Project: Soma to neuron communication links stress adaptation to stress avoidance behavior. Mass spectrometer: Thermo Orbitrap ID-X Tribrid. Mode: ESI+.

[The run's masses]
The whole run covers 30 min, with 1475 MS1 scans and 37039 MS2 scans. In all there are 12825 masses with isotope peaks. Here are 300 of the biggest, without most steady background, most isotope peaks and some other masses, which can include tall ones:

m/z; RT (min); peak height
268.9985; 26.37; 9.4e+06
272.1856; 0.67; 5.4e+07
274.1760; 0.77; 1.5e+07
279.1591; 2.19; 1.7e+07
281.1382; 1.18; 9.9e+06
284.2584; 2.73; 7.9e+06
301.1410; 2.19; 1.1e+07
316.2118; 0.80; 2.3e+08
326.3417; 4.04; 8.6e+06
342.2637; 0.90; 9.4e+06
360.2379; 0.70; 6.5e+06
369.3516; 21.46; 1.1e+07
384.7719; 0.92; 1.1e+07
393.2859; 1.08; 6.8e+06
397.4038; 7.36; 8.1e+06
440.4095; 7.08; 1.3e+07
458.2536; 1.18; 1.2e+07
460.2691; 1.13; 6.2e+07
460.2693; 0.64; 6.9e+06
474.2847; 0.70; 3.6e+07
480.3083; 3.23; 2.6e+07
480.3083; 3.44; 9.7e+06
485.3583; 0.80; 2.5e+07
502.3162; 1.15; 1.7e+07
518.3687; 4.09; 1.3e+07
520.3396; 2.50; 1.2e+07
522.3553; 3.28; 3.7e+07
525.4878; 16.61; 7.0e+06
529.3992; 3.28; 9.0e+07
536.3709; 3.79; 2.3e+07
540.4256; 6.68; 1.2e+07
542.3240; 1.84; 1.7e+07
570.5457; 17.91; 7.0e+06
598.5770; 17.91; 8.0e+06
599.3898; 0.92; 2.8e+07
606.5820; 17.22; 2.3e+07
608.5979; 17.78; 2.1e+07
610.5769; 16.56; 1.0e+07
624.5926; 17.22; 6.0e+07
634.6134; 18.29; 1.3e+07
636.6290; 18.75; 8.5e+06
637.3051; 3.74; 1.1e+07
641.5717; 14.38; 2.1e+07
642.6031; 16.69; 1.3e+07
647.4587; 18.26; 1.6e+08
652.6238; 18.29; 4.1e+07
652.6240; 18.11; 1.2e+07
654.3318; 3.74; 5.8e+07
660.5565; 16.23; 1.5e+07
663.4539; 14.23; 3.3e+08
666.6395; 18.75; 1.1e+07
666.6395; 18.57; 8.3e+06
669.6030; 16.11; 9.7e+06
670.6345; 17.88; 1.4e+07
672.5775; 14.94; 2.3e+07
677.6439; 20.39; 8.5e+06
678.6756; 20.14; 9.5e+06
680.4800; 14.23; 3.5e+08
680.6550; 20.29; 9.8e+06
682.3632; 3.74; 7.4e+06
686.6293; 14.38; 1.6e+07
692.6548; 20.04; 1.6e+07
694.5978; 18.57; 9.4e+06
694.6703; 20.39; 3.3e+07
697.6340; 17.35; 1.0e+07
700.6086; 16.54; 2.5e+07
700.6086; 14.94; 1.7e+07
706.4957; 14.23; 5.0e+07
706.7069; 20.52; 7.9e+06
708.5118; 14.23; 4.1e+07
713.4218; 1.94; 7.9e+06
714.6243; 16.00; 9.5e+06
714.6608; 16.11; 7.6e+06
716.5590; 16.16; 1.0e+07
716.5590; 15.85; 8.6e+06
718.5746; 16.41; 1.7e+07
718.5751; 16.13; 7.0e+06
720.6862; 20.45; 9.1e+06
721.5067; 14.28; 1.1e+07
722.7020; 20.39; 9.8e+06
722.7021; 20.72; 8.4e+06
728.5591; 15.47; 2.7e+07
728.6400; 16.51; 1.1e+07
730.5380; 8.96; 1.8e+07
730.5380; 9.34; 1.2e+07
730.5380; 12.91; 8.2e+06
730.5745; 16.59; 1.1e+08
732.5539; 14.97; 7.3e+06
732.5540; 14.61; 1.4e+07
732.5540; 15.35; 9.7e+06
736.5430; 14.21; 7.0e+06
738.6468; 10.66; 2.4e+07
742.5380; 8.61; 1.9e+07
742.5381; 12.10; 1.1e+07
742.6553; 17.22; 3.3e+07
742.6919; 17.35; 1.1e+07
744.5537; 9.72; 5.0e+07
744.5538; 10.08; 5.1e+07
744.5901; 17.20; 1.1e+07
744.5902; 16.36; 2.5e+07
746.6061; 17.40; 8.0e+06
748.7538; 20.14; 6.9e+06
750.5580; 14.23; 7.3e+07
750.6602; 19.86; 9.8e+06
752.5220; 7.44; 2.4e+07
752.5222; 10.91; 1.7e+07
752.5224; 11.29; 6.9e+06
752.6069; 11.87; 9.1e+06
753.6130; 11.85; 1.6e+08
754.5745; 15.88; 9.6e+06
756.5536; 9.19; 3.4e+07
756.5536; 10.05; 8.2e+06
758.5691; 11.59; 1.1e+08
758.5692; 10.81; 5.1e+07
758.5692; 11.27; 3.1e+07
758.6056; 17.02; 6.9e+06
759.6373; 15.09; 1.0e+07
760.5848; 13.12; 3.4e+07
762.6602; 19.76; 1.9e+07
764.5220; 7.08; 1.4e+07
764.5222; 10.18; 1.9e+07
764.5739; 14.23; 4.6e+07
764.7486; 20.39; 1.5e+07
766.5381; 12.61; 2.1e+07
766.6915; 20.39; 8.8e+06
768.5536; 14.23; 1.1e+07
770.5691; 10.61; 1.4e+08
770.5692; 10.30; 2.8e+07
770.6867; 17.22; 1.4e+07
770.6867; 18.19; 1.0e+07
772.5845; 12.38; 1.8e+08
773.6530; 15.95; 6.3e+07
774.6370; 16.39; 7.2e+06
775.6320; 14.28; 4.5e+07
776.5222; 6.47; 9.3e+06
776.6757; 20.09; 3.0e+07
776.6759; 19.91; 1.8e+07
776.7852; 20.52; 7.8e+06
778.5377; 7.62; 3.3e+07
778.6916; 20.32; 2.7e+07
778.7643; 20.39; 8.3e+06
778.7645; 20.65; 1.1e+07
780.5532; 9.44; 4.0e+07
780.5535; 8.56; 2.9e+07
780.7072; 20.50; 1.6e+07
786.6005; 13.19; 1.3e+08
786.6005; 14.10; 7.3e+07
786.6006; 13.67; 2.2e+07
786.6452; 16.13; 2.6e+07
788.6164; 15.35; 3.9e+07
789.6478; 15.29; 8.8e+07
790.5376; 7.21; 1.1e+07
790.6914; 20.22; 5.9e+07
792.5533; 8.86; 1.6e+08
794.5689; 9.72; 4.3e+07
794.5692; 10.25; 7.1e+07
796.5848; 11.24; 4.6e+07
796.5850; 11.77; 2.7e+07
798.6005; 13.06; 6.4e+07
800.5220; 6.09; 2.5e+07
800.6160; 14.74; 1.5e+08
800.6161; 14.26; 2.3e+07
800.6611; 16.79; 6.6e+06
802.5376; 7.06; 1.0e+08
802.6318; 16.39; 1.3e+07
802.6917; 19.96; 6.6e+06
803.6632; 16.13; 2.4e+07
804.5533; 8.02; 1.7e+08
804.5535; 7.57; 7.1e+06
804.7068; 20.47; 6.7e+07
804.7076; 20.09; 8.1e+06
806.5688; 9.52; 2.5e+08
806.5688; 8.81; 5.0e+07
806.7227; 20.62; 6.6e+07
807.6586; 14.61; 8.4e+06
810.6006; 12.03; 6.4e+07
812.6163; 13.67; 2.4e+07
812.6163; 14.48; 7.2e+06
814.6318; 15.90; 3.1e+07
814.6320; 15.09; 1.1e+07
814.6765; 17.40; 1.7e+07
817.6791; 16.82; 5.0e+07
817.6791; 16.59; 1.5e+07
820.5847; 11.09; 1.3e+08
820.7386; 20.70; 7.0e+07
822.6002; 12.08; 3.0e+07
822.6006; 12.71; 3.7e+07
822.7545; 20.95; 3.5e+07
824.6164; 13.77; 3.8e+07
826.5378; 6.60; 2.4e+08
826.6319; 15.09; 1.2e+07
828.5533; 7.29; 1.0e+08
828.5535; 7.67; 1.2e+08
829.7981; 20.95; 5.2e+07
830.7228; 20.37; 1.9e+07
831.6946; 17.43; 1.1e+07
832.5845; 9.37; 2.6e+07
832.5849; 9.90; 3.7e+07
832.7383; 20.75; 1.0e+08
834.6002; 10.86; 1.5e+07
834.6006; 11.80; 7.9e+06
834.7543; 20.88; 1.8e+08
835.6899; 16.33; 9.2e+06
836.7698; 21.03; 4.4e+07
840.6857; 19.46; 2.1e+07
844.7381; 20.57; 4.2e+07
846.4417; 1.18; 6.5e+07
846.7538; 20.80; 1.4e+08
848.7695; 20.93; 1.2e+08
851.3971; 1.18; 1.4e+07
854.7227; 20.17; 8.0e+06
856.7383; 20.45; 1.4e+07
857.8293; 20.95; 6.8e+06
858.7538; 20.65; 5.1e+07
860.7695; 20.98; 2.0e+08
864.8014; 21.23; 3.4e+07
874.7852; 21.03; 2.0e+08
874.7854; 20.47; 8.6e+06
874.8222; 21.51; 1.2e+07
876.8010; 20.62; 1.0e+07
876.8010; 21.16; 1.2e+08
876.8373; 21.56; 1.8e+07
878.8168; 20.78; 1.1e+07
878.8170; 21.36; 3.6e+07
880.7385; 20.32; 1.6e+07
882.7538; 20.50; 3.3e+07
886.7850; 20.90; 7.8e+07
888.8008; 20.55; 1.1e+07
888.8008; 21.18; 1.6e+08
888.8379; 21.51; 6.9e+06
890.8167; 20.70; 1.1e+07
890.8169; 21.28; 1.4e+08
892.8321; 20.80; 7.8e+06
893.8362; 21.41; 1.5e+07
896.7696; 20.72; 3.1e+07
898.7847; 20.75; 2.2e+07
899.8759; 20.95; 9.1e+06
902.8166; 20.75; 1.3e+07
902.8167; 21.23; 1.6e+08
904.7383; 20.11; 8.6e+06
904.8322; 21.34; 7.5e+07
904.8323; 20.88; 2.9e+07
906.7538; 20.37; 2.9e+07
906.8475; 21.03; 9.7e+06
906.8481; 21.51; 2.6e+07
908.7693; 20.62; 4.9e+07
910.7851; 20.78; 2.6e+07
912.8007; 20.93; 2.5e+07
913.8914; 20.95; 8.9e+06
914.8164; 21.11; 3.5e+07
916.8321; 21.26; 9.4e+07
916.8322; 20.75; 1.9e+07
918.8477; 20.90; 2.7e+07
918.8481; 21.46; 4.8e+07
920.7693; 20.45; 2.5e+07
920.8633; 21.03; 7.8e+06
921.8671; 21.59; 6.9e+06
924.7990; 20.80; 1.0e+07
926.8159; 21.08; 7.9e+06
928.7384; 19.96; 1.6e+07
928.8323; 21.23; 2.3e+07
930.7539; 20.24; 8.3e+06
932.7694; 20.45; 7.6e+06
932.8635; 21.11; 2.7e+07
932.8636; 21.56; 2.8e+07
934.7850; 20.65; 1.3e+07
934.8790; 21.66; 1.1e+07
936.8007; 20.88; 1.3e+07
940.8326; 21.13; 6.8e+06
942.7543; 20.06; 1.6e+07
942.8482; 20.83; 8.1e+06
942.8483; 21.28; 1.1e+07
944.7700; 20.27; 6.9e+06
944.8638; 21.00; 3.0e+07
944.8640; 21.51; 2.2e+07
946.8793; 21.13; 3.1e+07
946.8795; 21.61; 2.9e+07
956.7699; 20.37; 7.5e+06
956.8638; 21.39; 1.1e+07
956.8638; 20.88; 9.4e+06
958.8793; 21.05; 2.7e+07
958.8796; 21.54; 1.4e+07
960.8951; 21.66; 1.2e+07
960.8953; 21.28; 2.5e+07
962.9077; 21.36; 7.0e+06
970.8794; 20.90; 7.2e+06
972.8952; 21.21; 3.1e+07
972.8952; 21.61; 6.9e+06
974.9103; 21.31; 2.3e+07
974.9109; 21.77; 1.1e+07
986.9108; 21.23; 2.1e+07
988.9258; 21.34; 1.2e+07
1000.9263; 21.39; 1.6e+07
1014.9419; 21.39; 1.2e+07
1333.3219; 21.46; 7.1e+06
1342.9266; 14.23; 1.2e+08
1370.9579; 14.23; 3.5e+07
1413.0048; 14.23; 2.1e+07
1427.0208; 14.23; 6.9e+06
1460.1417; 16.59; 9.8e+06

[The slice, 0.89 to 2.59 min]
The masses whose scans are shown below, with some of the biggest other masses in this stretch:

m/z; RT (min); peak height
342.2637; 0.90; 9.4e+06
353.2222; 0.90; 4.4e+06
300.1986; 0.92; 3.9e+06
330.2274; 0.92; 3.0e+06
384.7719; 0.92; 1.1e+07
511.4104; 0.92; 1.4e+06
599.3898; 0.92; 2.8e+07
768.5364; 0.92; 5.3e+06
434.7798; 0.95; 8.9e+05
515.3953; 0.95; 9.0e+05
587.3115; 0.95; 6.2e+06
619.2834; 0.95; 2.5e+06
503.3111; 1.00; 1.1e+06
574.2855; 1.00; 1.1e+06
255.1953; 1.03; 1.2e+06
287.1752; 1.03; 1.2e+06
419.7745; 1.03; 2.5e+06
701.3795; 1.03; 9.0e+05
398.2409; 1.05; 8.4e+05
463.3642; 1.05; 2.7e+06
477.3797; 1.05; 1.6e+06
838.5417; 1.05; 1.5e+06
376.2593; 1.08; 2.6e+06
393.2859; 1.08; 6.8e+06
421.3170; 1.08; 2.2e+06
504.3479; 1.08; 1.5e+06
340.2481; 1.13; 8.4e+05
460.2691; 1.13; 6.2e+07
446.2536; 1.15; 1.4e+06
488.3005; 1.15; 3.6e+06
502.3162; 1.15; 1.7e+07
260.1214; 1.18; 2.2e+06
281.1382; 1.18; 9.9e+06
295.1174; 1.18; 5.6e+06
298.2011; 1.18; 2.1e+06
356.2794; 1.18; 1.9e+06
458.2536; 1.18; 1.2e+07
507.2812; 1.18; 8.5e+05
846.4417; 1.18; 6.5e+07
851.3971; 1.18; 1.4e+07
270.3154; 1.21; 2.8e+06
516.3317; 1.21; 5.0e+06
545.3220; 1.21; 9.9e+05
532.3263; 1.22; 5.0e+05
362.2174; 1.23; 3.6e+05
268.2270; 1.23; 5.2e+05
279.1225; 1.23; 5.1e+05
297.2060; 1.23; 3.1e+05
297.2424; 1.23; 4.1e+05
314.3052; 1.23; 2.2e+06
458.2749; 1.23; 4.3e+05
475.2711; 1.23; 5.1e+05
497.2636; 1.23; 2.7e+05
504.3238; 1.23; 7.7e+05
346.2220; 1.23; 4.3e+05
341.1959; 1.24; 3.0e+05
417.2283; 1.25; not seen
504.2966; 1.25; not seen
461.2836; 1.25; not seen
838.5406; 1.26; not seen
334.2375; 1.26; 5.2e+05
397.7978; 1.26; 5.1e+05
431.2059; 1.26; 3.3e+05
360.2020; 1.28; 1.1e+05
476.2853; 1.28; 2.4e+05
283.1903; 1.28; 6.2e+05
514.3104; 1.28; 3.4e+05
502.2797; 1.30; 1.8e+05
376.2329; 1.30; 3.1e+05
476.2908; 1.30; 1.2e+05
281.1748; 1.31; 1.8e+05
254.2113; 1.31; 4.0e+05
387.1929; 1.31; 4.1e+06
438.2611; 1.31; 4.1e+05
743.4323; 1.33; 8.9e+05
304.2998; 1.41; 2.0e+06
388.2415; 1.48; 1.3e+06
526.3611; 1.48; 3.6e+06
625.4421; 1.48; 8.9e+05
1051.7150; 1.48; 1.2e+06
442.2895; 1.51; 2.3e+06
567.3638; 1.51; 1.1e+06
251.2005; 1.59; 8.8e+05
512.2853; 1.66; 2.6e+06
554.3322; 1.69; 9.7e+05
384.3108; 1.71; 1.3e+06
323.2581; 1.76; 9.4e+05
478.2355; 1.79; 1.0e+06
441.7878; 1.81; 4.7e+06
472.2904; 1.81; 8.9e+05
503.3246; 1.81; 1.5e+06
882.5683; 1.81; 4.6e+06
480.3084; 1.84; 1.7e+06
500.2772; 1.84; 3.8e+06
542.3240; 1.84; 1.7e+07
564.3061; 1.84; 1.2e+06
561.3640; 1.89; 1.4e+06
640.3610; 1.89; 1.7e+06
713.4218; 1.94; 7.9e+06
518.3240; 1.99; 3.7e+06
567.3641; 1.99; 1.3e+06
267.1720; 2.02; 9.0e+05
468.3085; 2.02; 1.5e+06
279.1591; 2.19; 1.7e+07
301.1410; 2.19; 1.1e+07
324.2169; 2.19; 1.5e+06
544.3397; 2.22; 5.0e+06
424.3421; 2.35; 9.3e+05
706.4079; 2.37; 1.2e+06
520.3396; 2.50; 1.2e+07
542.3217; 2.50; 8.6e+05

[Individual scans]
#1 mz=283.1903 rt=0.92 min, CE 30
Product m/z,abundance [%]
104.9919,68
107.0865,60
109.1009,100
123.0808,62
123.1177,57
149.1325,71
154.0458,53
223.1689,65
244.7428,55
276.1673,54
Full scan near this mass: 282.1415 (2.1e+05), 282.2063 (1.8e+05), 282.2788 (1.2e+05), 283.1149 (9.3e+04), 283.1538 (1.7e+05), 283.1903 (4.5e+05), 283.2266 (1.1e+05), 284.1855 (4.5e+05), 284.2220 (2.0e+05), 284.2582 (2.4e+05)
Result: Mass differences fit C2H4O2 to 223.1689. Ion formula probably C16H27O4+. A better scan would help confirm this. The spectrum may be mixed.

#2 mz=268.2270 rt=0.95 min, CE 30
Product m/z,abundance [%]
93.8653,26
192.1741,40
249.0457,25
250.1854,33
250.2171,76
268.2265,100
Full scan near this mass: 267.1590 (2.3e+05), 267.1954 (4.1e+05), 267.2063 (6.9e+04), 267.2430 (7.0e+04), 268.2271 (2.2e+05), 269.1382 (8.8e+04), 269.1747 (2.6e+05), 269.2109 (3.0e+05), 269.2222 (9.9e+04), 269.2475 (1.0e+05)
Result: Mass differences fit H2O to 250.2171. The ion is C16H30NO2+.

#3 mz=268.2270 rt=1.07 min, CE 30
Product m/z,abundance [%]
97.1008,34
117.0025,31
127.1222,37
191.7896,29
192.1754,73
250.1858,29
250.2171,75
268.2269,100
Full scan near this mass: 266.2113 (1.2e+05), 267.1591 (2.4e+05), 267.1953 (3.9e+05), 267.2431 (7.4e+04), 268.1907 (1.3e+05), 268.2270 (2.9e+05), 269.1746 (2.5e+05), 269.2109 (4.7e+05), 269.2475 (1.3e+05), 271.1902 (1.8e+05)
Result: The ion is C16H30NO2+. Confidence 0.99.

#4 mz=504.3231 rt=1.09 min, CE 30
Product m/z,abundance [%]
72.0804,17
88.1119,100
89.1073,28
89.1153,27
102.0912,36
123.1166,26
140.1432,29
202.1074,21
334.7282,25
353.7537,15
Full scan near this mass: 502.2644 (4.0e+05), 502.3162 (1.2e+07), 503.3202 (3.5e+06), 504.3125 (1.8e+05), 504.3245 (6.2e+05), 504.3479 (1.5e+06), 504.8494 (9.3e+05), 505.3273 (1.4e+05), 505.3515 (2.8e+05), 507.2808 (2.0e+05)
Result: By mass alone: 140.1432 C9H18N+, 123.1166 C9H15+, 102.0912 C5H12NO+, 89.1073 C4H13N2+, 88.1119 C5H14N+. Formula: undetermined. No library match. The spectrum may be mixed.

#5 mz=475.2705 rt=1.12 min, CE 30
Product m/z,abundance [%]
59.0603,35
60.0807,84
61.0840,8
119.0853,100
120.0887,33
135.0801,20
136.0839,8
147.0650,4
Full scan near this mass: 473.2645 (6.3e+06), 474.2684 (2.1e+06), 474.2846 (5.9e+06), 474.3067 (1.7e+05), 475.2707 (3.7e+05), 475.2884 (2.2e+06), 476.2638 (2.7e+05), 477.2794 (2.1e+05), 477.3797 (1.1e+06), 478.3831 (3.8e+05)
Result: By mass alone: 135.0801 C9H11O+, 119.0853 C9H11+, 60.0807 C3H10N+, 59.0603 C2H7N2+. Tentative formulas, best first: C28H35N4O3+ 0.27. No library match. The spectrum may be mixed.

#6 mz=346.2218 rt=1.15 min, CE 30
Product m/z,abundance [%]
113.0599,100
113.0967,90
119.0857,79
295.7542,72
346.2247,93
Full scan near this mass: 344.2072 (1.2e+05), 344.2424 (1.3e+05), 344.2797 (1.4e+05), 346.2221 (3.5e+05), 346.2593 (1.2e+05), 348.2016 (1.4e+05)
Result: Ion formula probably C17H32NO6+. A better scan would help confirm this. Confidence 0.75.

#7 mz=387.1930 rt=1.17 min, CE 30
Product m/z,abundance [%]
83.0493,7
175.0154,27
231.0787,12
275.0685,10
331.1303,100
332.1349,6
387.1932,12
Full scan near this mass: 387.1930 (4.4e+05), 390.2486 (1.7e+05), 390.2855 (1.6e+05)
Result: Mass differences fit C4H8 to 331.1303. Ion formula probably C21H27N2O5+. A better scan would help confirm this.

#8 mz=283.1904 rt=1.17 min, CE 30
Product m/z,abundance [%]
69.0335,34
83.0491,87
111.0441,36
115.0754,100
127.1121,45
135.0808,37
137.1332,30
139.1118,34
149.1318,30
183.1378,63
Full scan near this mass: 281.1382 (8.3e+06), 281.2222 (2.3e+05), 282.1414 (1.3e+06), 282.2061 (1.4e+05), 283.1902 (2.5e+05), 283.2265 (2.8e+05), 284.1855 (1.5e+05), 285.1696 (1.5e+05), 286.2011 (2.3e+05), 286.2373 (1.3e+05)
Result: Mass differences fit C6H10O4 to 137.1332. Fragments: 183.1378 C11H19O2+, 115.0754 C6H11O2+, 83.0491 C5H7O+. Ion formula probably C16H27O4+. Confidence 0.66. The spectrum may be mixed.

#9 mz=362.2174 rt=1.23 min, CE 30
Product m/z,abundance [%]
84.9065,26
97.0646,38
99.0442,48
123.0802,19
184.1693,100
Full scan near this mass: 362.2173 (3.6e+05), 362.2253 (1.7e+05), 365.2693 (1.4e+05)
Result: Ion formula probably C17H32NO7+. A better scan would help confirm this. Confidence 0.84.

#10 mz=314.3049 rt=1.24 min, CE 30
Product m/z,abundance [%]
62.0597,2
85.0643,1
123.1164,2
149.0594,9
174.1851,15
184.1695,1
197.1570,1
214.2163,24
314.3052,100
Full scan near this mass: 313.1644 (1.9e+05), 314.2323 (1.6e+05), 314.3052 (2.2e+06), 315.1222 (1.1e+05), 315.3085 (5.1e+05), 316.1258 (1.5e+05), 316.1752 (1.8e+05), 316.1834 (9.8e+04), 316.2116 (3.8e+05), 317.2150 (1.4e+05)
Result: Ion C19H40NO2+, likely [M+H]+ of C19H39NO2; structure open. Confidence 0.97.

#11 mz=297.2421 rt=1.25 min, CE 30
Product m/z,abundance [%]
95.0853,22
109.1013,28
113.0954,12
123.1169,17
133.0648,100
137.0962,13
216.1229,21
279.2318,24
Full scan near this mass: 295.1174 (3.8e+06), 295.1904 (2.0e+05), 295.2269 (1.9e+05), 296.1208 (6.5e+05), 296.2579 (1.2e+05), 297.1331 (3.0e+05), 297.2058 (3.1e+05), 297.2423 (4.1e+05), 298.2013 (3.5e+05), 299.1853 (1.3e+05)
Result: Fragments: 279.2318 C18H31O2+, 133.0648 C9H9O+, 109.1013 C8H13+, 95.0853 C7H11+. Ion C18H33O3+, likely [M+H]+ of C18H32O3; structure open. Confidence 0.70. The spectrum may be mixed.

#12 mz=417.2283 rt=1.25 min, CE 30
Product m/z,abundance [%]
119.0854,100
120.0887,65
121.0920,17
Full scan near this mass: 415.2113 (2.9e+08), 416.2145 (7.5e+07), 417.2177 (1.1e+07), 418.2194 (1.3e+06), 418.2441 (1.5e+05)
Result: By mass alone: 119.0854 C9H11+. Tentative formulas, best first: C25H29N4O2+ 0.58. The first would be C25H28N4O2 as [M+H]+. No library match.

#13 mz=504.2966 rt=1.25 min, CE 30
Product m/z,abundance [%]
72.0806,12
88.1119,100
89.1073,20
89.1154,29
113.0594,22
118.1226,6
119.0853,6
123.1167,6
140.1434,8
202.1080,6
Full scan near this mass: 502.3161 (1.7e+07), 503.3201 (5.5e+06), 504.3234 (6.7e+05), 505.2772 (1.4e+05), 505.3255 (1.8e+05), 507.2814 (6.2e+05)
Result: By mass alone: 140.1434 C9H18N+, 113.0594 C6H9O2+, 89.1073 C4H13N2+, 88.1119 C5H14N+, 72.0806 C4H10N+. Formula: undetermined. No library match.

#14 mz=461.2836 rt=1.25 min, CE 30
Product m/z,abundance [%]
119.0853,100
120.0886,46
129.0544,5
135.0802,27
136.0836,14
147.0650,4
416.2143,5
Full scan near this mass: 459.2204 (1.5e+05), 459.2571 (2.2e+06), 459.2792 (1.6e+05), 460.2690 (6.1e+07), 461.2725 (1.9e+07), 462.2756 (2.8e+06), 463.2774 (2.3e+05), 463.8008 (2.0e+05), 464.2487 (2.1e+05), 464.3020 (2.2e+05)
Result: By mass alone: 135.0802 C9H11O+, 129.0544 C6H9O3+, 119.0853 C9H11+. Formula: undetermined. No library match.

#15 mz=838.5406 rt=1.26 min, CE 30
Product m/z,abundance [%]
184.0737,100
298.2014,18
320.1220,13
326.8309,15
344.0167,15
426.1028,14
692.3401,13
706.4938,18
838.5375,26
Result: Precursor ion composition C49H77NO8P+; no structure assigned.

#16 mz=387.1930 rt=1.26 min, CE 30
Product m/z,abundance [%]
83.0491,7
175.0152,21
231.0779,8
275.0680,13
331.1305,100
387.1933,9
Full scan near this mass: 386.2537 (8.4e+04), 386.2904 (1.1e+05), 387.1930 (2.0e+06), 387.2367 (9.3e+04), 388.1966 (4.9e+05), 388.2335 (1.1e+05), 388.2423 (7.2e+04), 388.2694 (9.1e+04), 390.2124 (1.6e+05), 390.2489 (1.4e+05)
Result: Mass differences fit C4H8 to 331.1305. By mass alone: 83.0491 C5H7O+. Tentative formulas, best first: C19H32O6P+ 0.82; C24H28NaO3+ 0.13. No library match.

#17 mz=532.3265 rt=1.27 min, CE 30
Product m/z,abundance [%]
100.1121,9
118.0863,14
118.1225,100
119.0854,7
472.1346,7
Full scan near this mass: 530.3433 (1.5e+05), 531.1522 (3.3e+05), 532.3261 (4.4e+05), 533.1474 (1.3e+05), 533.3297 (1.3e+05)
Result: By mass alone: 119.0854 C9H11+, 118.1225 C6H16NO+, 118.0863 C5H12NO2+, 100.1121 C6H14N+. Tentative formulas, best first: C30H46NO7+ 0.84. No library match.

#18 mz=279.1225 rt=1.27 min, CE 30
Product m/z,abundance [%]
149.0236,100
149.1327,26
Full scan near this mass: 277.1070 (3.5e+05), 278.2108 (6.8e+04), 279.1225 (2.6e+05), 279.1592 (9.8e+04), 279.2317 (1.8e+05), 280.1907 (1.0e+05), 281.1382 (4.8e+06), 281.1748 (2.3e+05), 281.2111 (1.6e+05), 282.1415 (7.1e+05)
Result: The ion is C15H19O5+. A better scan would help confirm this. Confidence 0.90. The spectrum may be mixed.

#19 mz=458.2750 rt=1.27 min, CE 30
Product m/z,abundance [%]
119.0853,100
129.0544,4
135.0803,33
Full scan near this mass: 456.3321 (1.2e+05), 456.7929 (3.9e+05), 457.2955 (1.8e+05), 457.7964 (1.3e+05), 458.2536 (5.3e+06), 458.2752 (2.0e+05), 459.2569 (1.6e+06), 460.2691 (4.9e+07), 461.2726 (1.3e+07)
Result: By mass alone: 135.0803 C9H11O+, 119.0853 C9H11+. Tentative formulas, best first: C23H40NO8+ 0.89. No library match. The spectrum may be mixed.

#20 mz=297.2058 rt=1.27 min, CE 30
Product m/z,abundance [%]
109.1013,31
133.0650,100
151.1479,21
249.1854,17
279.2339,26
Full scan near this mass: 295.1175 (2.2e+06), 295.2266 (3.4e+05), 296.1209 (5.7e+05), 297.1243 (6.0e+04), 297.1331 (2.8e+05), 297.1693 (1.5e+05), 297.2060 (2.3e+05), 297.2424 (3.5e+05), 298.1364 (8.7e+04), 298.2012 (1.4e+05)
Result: Ion formula probably C17H29O4+. A better scan would help confirm this. Confidence 0.76. The spectrum may be mixed.
Candidates for C17H28O4 [M+H]+, with the chance of each: 10-Deoxymethynolide, CCC1OC(=O)C(C)C(O)C(C)CC(C)C(=O)C=CC1C (0.11); something else (0.89)

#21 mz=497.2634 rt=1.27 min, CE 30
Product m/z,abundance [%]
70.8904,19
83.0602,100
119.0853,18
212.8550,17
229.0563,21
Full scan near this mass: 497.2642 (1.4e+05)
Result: By mass alone: 119.0853 C9H11+, 83.0602 C4H7N2+. Formula: undetermined. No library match.

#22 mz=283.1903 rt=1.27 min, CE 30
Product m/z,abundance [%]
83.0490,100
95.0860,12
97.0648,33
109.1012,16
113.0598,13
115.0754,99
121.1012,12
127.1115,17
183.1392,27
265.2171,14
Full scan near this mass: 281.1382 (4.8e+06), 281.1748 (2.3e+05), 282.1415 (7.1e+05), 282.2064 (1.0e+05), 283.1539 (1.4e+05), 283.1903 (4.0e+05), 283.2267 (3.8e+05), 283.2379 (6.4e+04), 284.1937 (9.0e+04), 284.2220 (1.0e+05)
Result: Ion C16H27O4+, likely [M+H]+ of C16H26O4; structure open. Confidence 0.70. The spectrum may be mixed.

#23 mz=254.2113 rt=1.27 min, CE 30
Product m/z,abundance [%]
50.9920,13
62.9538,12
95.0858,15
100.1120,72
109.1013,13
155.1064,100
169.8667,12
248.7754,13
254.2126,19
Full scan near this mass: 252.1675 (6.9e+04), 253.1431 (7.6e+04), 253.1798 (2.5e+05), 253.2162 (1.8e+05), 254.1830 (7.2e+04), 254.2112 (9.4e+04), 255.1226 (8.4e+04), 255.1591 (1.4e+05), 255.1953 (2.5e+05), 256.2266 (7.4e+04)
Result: The ion is C15H28NO2+. Confidence 0.98.

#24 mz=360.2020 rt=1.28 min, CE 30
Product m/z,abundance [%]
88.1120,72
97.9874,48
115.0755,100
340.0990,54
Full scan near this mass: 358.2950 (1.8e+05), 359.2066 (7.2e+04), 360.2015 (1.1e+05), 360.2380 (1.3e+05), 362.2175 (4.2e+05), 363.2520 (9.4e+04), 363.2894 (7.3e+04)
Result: Ion formula probably C17H30NO7+. A better scan would help confirm this. Confidence 0.88. The spectrum may be mixed.

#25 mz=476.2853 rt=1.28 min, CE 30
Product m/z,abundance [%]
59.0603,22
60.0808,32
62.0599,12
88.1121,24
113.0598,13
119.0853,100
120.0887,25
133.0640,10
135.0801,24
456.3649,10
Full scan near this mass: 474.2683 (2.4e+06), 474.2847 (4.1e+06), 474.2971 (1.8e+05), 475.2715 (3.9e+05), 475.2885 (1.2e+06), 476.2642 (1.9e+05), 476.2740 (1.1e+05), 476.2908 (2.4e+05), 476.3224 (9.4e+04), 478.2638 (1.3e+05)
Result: By mass alone: 135.0801 C9H11O+, 119.0853 C9H11+, 88.1121 C5H14N+, 60.0808 C3H10N+, 59.0603 C2H7N2+. Formula: undetermined. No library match.

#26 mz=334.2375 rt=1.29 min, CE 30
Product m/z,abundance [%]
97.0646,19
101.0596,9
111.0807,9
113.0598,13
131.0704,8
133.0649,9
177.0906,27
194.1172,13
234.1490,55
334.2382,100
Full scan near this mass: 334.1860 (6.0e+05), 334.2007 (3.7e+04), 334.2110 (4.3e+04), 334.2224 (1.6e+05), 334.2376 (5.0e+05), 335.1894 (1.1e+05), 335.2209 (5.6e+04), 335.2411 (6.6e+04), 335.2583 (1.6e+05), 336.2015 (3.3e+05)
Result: Assigned product ions: 234.1490 C14H20NO2+, 194.1172 C11H16NO2+, 177.0906 C11H13O2+, 113.0598 C6H9O2+, 101.0596 C5H9O2+, 97.0646 C6H9O+. Ion C20H32NO3+, likely [M+H]+ of C20H31NO3; structure open. Confidence 0.84. The spectrum may be mixed.

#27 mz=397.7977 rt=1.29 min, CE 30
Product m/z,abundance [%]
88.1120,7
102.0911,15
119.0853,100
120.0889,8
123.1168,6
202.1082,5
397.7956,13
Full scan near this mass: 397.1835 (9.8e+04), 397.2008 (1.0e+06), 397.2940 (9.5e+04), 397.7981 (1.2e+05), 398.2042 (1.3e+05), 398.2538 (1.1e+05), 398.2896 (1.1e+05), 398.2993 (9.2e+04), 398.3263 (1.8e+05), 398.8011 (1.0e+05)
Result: By mass alone: 123.1168 C9H15+, 119.0853 C9H11+, 102.0911 C5H12NO+, 88.1120 C5H14N+. Formula: undetermined. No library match. The spectrum may be mixed.

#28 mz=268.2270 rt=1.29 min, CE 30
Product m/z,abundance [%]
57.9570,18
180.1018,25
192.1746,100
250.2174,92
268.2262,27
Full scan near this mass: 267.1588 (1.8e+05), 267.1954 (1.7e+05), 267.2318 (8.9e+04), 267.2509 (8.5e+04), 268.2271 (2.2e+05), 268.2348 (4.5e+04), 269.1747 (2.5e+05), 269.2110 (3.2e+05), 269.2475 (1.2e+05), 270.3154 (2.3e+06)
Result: The ion is C16H30NO2+. A better scan would help confirm this.

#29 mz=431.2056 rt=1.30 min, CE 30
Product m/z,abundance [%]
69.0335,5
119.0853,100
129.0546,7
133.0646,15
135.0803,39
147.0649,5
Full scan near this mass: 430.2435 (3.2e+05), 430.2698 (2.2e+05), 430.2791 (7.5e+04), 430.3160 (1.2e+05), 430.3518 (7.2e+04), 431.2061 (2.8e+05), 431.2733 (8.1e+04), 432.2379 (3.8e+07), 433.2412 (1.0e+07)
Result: Fragment formulas: 135.0803 C9H11O+, 133.0646 C9H9O+, 129.0546 C6H9O3+, 119.0853 C9H11+. Ion formula probably C24H31O7+. Confidence 0.58.

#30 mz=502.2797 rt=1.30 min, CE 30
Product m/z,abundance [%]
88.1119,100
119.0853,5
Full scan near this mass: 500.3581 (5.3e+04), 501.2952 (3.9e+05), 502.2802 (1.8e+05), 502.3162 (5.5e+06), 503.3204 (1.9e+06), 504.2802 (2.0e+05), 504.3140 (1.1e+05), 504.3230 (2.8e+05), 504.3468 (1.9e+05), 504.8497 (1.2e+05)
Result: By mass alone: 119.0853 C9H11+, 88.1119 C5H14N+. Formula: undetermined. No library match. The spectrum may be mixed.

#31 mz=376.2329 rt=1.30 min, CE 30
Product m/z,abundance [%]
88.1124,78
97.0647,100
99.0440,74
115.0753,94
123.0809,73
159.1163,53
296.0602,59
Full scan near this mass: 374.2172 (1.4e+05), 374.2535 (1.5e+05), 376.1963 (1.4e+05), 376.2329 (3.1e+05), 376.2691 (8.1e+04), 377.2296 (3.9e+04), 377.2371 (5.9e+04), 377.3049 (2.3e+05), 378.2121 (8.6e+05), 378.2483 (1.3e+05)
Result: Ion formula probably C18H34NO7+. Confidence 0.67.

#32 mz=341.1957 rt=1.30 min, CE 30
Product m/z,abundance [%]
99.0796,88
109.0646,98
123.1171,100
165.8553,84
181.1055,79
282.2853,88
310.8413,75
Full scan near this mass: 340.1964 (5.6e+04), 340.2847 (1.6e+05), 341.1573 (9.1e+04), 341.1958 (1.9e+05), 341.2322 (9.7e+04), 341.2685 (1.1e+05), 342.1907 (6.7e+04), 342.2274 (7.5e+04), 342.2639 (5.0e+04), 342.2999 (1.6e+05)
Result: Ion formula probably C18H29O6+. A better scan would help confirm this. The spectrum may be mixed.

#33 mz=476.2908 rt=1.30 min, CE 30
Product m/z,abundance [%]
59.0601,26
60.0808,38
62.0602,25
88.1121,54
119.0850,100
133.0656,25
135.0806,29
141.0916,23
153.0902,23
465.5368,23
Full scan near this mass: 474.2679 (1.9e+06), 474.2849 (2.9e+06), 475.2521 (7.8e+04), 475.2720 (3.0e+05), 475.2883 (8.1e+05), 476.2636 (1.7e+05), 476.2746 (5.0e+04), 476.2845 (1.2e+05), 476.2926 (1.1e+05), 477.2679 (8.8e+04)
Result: By mass alone: 135.0806 C9H11O+, 119.0850 C9H11+, 88.1121 C5H14N+, 60.0808 C3H10N+, 59.0601 C2H7N2+. Formula: undetermined. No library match. The spectrum may be mixed.

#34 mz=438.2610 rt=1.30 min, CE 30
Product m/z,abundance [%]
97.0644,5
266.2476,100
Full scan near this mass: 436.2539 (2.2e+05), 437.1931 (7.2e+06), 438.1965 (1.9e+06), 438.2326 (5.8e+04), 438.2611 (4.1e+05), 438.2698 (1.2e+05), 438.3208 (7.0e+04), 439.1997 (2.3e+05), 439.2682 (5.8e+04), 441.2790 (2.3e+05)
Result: Tentative formulas, best first: C20H41NO7P+ 0.54. The first would be C20H40NO7P as [M+H]+. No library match. The spectrum may be mixed.

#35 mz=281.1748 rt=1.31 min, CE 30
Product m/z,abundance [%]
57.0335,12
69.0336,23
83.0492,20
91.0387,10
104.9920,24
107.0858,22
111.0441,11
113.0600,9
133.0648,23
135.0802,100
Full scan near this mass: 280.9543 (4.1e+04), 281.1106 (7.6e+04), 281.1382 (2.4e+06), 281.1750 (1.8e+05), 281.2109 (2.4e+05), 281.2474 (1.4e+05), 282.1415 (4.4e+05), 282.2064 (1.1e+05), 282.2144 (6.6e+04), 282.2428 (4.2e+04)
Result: The ion is C16H25O4+. Confidence 0.96.

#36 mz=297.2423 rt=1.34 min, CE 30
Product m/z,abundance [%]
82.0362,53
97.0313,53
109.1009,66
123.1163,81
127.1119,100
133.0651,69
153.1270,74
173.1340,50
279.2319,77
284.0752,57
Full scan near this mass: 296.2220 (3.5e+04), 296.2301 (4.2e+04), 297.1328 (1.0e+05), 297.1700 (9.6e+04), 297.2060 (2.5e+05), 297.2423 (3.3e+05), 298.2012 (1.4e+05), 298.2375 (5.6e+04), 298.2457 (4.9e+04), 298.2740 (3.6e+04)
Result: The ion is C18H33O3+. Confidence 0.96.

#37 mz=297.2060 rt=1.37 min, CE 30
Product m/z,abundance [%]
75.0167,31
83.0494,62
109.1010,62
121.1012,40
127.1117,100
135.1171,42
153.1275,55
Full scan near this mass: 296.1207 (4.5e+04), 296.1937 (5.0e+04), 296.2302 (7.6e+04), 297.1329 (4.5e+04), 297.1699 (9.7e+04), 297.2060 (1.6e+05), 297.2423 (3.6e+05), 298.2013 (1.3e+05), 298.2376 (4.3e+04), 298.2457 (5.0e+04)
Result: Ion formula probably C17H29O4+. Confidence 0.62. The spectrum may be mixed.

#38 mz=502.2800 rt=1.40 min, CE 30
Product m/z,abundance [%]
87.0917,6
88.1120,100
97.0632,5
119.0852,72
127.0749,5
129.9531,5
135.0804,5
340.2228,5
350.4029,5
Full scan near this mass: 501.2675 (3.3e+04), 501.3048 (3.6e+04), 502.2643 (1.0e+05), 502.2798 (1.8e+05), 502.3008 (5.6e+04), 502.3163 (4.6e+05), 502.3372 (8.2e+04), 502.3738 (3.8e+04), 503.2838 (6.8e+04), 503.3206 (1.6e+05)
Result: By mass alone: 135.0804 C9H11O+, 127.0749 C7H11O2+, 119.0852 C9H11+, 88.1120 C5H14N+, 87.0917 C4H11N2+. Formula: undetermined. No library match. The spectrum may be mixed.

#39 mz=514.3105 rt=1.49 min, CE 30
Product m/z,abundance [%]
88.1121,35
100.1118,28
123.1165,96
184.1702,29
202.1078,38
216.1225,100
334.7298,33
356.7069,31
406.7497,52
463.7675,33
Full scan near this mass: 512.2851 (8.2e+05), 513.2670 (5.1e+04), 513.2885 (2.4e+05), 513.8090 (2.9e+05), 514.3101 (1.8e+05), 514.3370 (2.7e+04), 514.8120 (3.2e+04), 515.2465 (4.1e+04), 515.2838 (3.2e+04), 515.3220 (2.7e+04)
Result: By mass alone: 123.1165 C9H15+, 100.1118 C6H14N+, 88.1121 C5H14N+. Formula: undetermined. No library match. The spectrum may be mixed.

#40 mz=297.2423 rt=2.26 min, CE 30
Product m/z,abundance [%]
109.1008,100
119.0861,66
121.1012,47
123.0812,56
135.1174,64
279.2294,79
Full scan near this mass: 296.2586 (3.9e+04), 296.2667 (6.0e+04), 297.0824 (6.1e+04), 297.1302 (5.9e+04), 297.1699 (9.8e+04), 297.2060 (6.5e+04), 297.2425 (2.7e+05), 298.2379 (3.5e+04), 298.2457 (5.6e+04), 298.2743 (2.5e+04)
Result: The ion is C18H33O3+. Confidence 1.00.

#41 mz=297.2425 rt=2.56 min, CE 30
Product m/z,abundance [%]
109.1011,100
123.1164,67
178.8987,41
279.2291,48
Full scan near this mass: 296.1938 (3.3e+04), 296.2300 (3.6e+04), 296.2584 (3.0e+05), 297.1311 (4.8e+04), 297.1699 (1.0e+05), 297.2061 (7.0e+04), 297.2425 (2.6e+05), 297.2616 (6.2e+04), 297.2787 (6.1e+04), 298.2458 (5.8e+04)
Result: The ion is C18H33O3+. Confidence 0.99.

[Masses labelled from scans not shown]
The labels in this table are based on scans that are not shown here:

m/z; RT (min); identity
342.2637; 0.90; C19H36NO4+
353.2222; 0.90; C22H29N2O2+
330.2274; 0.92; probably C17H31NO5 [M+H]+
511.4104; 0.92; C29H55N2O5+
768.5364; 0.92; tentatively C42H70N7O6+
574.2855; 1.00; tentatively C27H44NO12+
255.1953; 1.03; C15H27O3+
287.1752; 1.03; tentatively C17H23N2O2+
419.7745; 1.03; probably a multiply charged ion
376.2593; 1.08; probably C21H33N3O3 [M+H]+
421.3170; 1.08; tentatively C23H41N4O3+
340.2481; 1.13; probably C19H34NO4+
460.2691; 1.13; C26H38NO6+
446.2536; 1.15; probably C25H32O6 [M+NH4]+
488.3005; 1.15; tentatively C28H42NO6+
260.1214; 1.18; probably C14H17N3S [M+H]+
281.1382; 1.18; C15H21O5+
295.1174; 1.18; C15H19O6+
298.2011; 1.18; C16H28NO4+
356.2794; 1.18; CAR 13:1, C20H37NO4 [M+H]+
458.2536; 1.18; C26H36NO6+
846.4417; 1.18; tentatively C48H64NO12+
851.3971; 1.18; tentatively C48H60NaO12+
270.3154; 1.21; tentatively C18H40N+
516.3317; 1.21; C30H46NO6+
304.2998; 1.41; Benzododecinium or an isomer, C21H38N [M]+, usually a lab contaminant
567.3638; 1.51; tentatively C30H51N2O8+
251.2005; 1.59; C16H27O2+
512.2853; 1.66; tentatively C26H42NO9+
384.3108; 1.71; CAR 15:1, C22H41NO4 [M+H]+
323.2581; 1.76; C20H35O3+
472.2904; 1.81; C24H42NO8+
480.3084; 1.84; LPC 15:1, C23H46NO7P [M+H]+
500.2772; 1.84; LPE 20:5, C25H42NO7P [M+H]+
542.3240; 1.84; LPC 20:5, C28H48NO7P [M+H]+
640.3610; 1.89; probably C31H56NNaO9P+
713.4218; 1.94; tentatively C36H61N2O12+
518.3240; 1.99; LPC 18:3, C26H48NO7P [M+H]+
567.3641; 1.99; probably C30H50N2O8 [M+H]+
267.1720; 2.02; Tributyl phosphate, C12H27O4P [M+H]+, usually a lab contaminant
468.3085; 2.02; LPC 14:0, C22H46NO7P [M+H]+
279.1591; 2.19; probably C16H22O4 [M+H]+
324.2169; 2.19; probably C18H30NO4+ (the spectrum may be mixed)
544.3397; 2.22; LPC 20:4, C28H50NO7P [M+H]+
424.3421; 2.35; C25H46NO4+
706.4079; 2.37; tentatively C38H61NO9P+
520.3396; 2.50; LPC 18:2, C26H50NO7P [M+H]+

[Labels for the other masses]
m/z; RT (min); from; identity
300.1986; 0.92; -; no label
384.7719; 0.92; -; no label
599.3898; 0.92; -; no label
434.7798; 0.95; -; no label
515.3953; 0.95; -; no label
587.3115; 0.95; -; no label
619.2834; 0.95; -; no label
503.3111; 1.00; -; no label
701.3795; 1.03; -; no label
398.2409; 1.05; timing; probably [M+Na]+ of the molecule that gives 376.2593 (C21H33N3O3)
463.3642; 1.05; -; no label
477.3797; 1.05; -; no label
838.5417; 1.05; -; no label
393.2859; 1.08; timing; probably [M+NH4]+ of the molecule that gives 376.2593 (C21H33N3O3)
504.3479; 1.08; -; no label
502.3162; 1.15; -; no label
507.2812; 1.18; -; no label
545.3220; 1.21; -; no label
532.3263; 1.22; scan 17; no label
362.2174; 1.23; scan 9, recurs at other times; tentatively C17H32NO7+ (perhaps background, or a peak's tail)
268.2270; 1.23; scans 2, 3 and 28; probably C16H30NO2+
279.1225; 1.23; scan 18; probably C15H19O5+ (the spectrum may be mixed)
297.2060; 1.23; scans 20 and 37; tentatively C17H29O4+ (the spectrum may be mixed)
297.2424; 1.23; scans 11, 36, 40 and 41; probably C18H32O3 [M+H]+ (the spectrum may be mixed)
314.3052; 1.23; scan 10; probably C19H39NO2 [M+H]+
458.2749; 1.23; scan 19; no label
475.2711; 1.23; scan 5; no label
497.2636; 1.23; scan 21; no label
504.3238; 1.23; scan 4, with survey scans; probably an isotope peak of 502.3162
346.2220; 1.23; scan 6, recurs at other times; tentatively C17H32NO6+ (perhaps background, or a peak's tail)
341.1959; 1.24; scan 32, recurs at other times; tentatively C18H29O6+ (the spectrum may be mixed) (perhaps background, or a peak's tail)
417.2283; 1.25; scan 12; no label
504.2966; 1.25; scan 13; no label
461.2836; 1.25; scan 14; no label
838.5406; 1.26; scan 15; C49H77NO8P+ (not in the survey scan, so doubtful)
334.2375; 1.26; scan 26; probably C20H31NO3 [M+H]+ (the spectrum may be mixed)
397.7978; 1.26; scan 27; no label
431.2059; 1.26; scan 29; tentatively C24H31O7+
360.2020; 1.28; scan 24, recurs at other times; tentatively C17H30NO7+ (the spectrum may be mixed) (perhaps background, or a peak's tail)
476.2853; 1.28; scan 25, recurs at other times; no label (perhaps background, or a peak's tail)
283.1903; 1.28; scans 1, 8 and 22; probably C16H26O4 [M+H]+ (the spectrum may be mixed)
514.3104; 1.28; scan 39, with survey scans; probably an isotope peak of 513.8090
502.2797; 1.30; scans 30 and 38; no label
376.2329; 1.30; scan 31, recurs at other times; tentatively C18H34NO7+ (perhaps background, or a peak's tail)
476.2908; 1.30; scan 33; no label
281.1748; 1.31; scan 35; C16H25O4+
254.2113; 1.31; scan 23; C15H28NO2+
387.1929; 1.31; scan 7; tentatively C21H27N2O5+
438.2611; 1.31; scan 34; no label
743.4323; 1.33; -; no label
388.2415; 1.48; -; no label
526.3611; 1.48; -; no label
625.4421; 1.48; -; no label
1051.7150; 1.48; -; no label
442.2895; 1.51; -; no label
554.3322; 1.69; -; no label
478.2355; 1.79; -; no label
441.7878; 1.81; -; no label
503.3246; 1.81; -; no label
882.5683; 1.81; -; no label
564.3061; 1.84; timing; probably [M+Na]+ of the molecule that gives 542.3240 (LPC 20:5)
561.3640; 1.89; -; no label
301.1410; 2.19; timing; probably [M+Na]+ of the molecule that gives 279.1591 (C16H22O4)
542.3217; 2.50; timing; probably [M+Na]+ of the molecule that gives 520.3396 (LPC 18:2)

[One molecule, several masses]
- At 1.08 min, 3 masses probably come from one molecule, C21H33N3O3: 376.2593 [M+H]+, 398.2409 [M+Na]+ and 393.2859 [M+NH4]+.
- At 1.84 min, 2 masses probably come from one molecule, LPC 20:5 (C28H48NO7P): 542.3240 [M+H]+ and 564.3061 [M+Na]+.
- At 2.19 min, 2 masses probably come from one molecule, C16H22O4: 279.1591 [M+H]+ and 301.1410 [M+Na]+.
- At 2.50 min, 2 masses probably come from one molecule, LPC 18:2 (C26H50NO7P): 520.3396 [M+H]+ and 542.3217 [M+Na]+.